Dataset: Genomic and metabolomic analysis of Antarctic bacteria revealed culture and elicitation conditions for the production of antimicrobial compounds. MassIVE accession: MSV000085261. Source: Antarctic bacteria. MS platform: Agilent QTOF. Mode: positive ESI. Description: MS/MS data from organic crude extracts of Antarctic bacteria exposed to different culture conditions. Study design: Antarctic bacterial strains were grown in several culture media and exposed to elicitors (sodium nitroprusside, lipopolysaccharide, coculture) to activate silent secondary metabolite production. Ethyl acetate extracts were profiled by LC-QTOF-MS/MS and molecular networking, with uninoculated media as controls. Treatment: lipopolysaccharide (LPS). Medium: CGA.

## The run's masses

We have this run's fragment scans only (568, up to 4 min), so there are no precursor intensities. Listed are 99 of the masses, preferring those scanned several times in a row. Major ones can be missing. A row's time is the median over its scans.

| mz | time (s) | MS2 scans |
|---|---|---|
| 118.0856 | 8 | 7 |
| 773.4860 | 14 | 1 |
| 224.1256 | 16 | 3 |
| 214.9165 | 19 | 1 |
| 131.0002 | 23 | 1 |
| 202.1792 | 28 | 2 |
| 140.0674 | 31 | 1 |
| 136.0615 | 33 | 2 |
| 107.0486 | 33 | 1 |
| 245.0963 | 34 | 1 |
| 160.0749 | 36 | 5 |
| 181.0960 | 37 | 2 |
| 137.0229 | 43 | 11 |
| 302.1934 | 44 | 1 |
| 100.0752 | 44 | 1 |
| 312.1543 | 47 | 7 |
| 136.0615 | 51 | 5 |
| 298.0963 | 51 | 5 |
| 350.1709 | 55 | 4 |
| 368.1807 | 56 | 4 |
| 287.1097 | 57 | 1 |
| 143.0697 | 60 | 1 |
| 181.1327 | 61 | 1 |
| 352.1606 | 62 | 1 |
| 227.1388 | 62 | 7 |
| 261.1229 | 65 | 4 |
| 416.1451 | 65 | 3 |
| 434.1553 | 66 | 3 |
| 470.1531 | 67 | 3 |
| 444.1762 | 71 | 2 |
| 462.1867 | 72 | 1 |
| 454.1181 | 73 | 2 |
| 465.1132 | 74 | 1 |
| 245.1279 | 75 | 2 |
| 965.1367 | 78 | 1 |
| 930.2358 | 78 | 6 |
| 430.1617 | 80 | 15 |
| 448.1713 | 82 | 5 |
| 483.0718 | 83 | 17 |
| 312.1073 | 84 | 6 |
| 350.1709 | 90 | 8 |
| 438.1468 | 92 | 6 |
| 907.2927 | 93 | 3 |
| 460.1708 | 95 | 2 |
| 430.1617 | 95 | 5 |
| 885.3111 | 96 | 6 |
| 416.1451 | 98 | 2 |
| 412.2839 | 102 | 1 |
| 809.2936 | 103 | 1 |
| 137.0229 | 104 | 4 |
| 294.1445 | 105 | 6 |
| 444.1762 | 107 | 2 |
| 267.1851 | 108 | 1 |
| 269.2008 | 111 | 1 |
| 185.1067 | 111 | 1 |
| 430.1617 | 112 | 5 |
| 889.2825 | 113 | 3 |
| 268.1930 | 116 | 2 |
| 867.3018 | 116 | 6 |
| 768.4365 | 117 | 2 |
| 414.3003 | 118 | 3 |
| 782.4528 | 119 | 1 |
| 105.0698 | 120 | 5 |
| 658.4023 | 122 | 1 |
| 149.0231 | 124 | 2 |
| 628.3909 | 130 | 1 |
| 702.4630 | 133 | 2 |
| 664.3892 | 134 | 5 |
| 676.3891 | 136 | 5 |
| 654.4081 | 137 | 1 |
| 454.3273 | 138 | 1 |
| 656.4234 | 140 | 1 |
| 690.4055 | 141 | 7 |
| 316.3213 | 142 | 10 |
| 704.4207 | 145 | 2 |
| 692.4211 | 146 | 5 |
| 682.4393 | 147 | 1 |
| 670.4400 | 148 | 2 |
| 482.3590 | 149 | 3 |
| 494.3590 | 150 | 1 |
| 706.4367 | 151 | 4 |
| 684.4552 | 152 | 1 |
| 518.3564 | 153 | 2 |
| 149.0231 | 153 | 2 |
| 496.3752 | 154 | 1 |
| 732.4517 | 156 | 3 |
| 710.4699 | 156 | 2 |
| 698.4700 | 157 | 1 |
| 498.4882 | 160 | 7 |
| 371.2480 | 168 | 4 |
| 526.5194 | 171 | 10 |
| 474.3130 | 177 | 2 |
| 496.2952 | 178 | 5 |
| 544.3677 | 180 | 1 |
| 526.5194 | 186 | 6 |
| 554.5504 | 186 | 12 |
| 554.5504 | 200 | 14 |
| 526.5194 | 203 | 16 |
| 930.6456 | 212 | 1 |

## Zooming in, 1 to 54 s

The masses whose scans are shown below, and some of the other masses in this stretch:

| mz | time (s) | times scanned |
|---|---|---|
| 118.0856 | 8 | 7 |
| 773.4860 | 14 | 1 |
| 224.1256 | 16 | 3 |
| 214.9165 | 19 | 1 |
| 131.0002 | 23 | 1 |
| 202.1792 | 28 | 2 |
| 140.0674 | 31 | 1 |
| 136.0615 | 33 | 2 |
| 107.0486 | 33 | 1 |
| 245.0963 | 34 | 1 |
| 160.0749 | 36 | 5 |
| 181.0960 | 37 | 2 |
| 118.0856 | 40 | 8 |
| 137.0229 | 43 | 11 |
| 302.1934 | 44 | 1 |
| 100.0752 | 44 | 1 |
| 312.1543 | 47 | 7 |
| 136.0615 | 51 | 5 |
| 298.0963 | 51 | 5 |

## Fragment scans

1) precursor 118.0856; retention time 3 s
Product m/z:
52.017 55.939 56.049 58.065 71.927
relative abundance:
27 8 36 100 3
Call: Ion formula C5H12NO2+; adduct and structure open.
Annotated peaks:
58.065: C3H8N+ (loss of C2H4O2)
56.049: C3H6N+ (loss of C2H6O2)
52.017: C3H2N+

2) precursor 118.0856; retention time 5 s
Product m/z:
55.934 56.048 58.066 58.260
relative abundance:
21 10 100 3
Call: Ion formula C5H12NO2+; adduct and structure open.
Annotated peaks:
58.066: C3H8N+ (loss of C2H4O2)
56.048: C3H6N+ (loss of C2H6O2)

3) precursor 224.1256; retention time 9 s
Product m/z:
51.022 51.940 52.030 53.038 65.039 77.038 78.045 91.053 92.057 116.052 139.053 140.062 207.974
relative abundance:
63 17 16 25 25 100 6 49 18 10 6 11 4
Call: Tentative composition C12H18NO3+. This scan alone may not settle the call.
Annotated peaks:
139.053: C11H7+
91.053: C7H7+
77.038: C6H5+
65.039: C5H5+
53.038: C4H5+
51.022: C4H3+

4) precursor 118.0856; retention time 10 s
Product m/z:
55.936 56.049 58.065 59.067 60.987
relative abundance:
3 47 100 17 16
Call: Ion formula C5H12NO2+; adduct and structure open.
Annotated peaks:
58.065: C3H8N+ (loss of C2H4O2)
56.049: C3H6N+ (loss of C2H6O2)

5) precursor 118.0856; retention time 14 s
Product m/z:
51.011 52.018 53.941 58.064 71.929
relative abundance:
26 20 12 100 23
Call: Ion formula C5H12NO2+; adduct and structure open.
Annotated peaks:
58.064: C3H8N+ (loss of C2H4O2)
52.018: C3H2N+

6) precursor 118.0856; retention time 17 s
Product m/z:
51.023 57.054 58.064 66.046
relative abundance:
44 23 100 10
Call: Ion formula C5H12NO2+; adduct and structure open.
Annotated peaks:
58.064: C3H8N+ (loss of C2H4O2)
51.023: C4H3+

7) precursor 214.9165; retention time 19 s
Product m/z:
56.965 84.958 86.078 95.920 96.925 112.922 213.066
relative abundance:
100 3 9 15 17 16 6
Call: Reads as inorganic or metal-containing ion.

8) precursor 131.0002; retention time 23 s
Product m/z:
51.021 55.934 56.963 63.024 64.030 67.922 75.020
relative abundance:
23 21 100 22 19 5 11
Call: Reads as inorganic or metal-containing ion.

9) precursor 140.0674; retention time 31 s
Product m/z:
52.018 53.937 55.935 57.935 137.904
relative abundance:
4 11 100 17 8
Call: Ion formula C5H11NNaO2+; adduct and structure open. This ion alone may not settle the call. Some main peaks are unassigned, so the spectrum may be mixed.

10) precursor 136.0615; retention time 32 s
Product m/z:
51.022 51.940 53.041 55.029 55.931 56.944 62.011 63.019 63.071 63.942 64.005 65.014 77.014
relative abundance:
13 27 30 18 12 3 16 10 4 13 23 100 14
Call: Ion formula C5H6N5+; adduct and structure open.
Annotated peaks:
77.014: C4HN2+ (loss of CH5N3)
65.014: C3HN2+ (loss of C2H5N3)
55.029: C2H3N2+ (loss of C3H3N3)

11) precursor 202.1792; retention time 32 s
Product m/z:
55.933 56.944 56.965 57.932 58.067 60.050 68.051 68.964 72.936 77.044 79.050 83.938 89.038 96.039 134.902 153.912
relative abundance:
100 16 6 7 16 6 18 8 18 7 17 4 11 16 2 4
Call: Ion formula C11H24NO2+; adduct and structure open. This scan alone may not settle the call. Some main peaks are unassigned, so the spectrum may be mixed.

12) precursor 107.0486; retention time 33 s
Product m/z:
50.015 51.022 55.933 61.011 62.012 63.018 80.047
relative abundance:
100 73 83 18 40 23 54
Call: Ion formula C7H7O+; adduct and structure open. This scan alone may not settle the call. Some main peaks are unassigned, so the spectrum may be mixed.

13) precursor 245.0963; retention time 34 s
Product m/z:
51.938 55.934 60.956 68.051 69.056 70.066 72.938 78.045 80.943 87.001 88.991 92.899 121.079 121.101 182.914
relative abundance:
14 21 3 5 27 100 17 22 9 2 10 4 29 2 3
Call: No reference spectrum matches. No formula scored well. By mass alone: 70.066 C4H8N+, 68.051 C4H6N+.

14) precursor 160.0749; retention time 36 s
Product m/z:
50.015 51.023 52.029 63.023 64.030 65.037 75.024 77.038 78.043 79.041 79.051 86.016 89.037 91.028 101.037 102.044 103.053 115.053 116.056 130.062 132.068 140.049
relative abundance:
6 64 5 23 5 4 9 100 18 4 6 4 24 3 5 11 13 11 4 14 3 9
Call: Ion formula C10H10NO+; adduct and structure open.
Annotated peaks:
115.053: C9H7+ (loss of CH3NO)
103.053: C8H7+ (loss of C2H3NO)
101.037: C8H5+ (loss of C2H5NO)
89.037: C7H5+ (loss of C3H5NO)
77.038: C6H5+ (loss of C4H5NO)
65.037: C5H5+ (loss of C5H5NO)
63.023: C5H3+ (loss of C5H7NO)
51.023: C4H3+

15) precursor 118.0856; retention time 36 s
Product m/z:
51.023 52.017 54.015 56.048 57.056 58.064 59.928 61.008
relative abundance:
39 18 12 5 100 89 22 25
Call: Ion formula C5H12NO2+; adduct and structure open. Class: Carboxylic acids and derivatives.
Annotated peaks:
58.064: C3H8N+ (loss of C2H4O2)
56.048: C3H6N+ (loss of C2H6O2)
52.017: C3H2N+
51.023: C4H3+

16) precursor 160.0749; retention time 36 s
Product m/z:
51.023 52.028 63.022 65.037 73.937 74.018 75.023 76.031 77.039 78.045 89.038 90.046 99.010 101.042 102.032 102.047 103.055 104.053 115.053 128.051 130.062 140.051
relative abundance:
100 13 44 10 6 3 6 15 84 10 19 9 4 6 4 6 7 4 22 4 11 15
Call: Ion formula C10H10NO+; adduct and structure open.
Annotated peaks:
115.053: C9H7+ (loss of CH3NO)
103.055: C8H7+ (loss of C2H3NO)
89.038: C7H5+ (loss of C3H5NO)
77.039: C6H5+ (loss of C4H5NO)
65.037: C5H5+ (loss of C5H5NO)
63.022: C5H3+ (loss of C5H7NO)
51.023: C4H3+

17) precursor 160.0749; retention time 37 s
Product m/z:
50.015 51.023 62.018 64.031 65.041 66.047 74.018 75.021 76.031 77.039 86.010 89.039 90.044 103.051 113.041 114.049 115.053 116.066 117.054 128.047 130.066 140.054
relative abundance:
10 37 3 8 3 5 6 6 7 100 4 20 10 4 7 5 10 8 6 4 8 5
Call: Ion formula C10H10NO+; adduct and structure open.
Annotated peaks:
130.066: C9H8N+ (loss of CH2O)
115.053: C9H7+ (loss of CH3NO)
89.039: C7H5+ (loss of C3H5NO)
77.039: C6H5+ (loss of C4H5NO)
51.023: C4H3+

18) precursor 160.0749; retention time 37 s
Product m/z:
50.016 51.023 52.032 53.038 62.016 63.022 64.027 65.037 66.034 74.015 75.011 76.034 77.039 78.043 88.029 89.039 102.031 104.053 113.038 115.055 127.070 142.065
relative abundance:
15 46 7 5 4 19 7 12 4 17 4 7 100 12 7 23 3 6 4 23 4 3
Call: Ion formula C10H10NO+; adduct and structure open.
Annotated peaks:
115.055: C9H7+ (loss of CH3NO)
113.038: C9H5+ (loss of CH5NO)
89.039: C7H5+ (loss of C3H5NO)
77.039: C6H5+ (loss of C4H5NO)
65.037: C5H5+ (loss of C5H5NO)
63.022: C5H3+ (loss of C5H7NO)
53.038: C4H5+
51.023: C4H3+

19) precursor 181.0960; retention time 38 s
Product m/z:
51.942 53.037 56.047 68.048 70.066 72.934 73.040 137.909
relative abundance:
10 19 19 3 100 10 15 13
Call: Ion formula C9H13N2O2+; adduct and structure open.
Annotated peaks:
73.040: C2H5N2O+
70.066: C4H8N+
53.037: C4H5+

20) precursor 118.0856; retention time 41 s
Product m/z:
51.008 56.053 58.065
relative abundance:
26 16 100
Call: Ion formula C5H12NO2+; adduct and structure open.
Annotated peaks:
58.065: C3H8N+ (loss of C2H4O2)

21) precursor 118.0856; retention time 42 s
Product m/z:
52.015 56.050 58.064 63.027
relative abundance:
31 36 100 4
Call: Ion formula C5H12NO2+; adduct and structure open.
Annotated peaks:
58.064: C3H8N+ (loss of C2H4O2)
56.050: C3H6N+ (loss of C2H6O2)

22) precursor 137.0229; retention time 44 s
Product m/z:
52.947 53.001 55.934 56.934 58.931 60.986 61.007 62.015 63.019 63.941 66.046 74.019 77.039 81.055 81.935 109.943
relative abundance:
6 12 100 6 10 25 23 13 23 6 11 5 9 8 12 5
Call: Ion formula C7H5O3+; adduct and structure open. This scan alone may not settle the call. Some main peaks are unassigned, so the spectrum may be mixed.

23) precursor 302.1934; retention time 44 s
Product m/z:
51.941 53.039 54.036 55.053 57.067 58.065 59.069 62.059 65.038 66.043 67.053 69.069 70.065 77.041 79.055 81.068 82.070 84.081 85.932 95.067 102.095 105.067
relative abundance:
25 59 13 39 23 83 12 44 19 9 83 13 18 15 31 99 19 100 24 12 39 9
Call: Likely formula C15H27NO5 ([M+H]+, ion C15H28NO5+).
Annotated peaks:
84.081: C5H10N+
81.068: C6H9+
79.055: C6H7+
70.065: C4H8N+
69.069: C5H9+
67.053: C5H7+
65.038: C5H5+
62.059: C2H8NO+
58.065: C3H8N+
55.053: C4H7+
53.039: C4H5+
Possible structures for C15H27NO5 [M+H]+ (probability):
CC1(C)CC(OC(=O)CCC(=O)O)CC(C)(C)N1CCO 11%
CC1(C)CC(O)CC(C)(C)N1CCOC(=O)CCC(=O)O 4%
something else 85%

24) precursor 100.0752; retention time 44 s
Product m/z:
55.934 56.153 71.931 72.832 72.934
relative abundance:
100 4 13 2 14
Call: Tentative composition C5H10NO+. Some main peaks are unassigned, so the spectrum may be mixed.

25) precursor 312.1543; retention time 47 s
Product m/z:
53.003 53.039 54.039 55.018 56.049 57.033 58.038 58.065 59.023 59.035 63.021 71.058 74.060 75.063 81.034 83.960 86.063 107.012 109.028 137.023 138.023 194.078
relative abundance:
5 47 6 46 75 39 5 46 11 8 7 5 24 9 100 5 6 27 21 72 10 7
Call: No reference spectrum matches. Ranked ion formulas (unconfirmed): C14H22N3O5+ 0.39. By mass alone: 74.060 C3H8NO+, 58.065 C3H8N+, 57.033 C3H5O+, 56.049 C3H6N+, 55.018 C3H3O+, 53.039 C4H5+.

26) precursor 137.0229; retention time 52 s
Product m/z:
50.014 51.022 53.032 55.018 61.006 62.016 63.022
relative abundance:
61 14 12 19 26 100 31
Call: Ion formula C7H5O3+; adduct and structure open.
Annotated peaks:
63.022: C5H3+ (loss of C2H2O3)
55.018: C3H3O+ (loss of C4H2O2)
51.022: C4H3+ (loss of C3H2O3)

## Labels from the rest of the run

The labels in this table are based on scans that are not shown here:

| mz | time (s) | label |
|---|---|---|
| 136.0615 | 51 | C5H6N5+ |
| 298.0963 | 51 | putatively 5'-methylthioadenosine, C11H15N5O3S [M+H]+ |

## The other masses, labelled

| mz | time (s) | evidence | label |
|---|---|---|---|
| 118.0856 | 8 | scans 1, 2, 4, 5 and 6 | C5H12NO2+ |
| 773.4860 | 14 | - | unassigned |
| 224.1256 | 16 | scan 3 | tentatively C12H18NO3+ |
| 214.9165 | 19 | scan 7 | probably an inorganic or metal-containing ion |
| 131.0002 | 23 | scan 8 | probably an inorganic or metal-containing ion |
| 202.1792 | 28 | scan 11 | probably C11H24NO2+ (the spectrum may be mixed) |
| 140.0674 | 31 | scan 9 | probably C5H11NNaO2+ (the spectrum may be mixed) |
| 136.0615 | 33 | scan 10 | C5H6N5+ |
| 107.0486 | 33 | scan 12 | probably C7H7O+ (the spectrum may be mixed) |
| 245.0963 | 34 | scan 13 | unassigned |
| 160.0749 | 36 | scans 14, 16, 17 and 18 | C10H10NO+ |
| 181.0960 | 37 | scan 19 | C9H13N2O2+ |
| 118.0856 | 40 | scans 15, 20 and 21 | C5H12NO2+ |
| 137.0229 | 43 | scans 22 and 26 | probably C7H5O3+ (the spectrum may be mixed) |
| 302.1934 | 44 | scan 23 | probably C15H27NO5 [M+H]+ |
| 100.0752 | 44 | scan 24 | tentatively C5H10NO+ (the spectrum may be mixed) |
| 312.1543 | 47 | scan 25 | unassigned |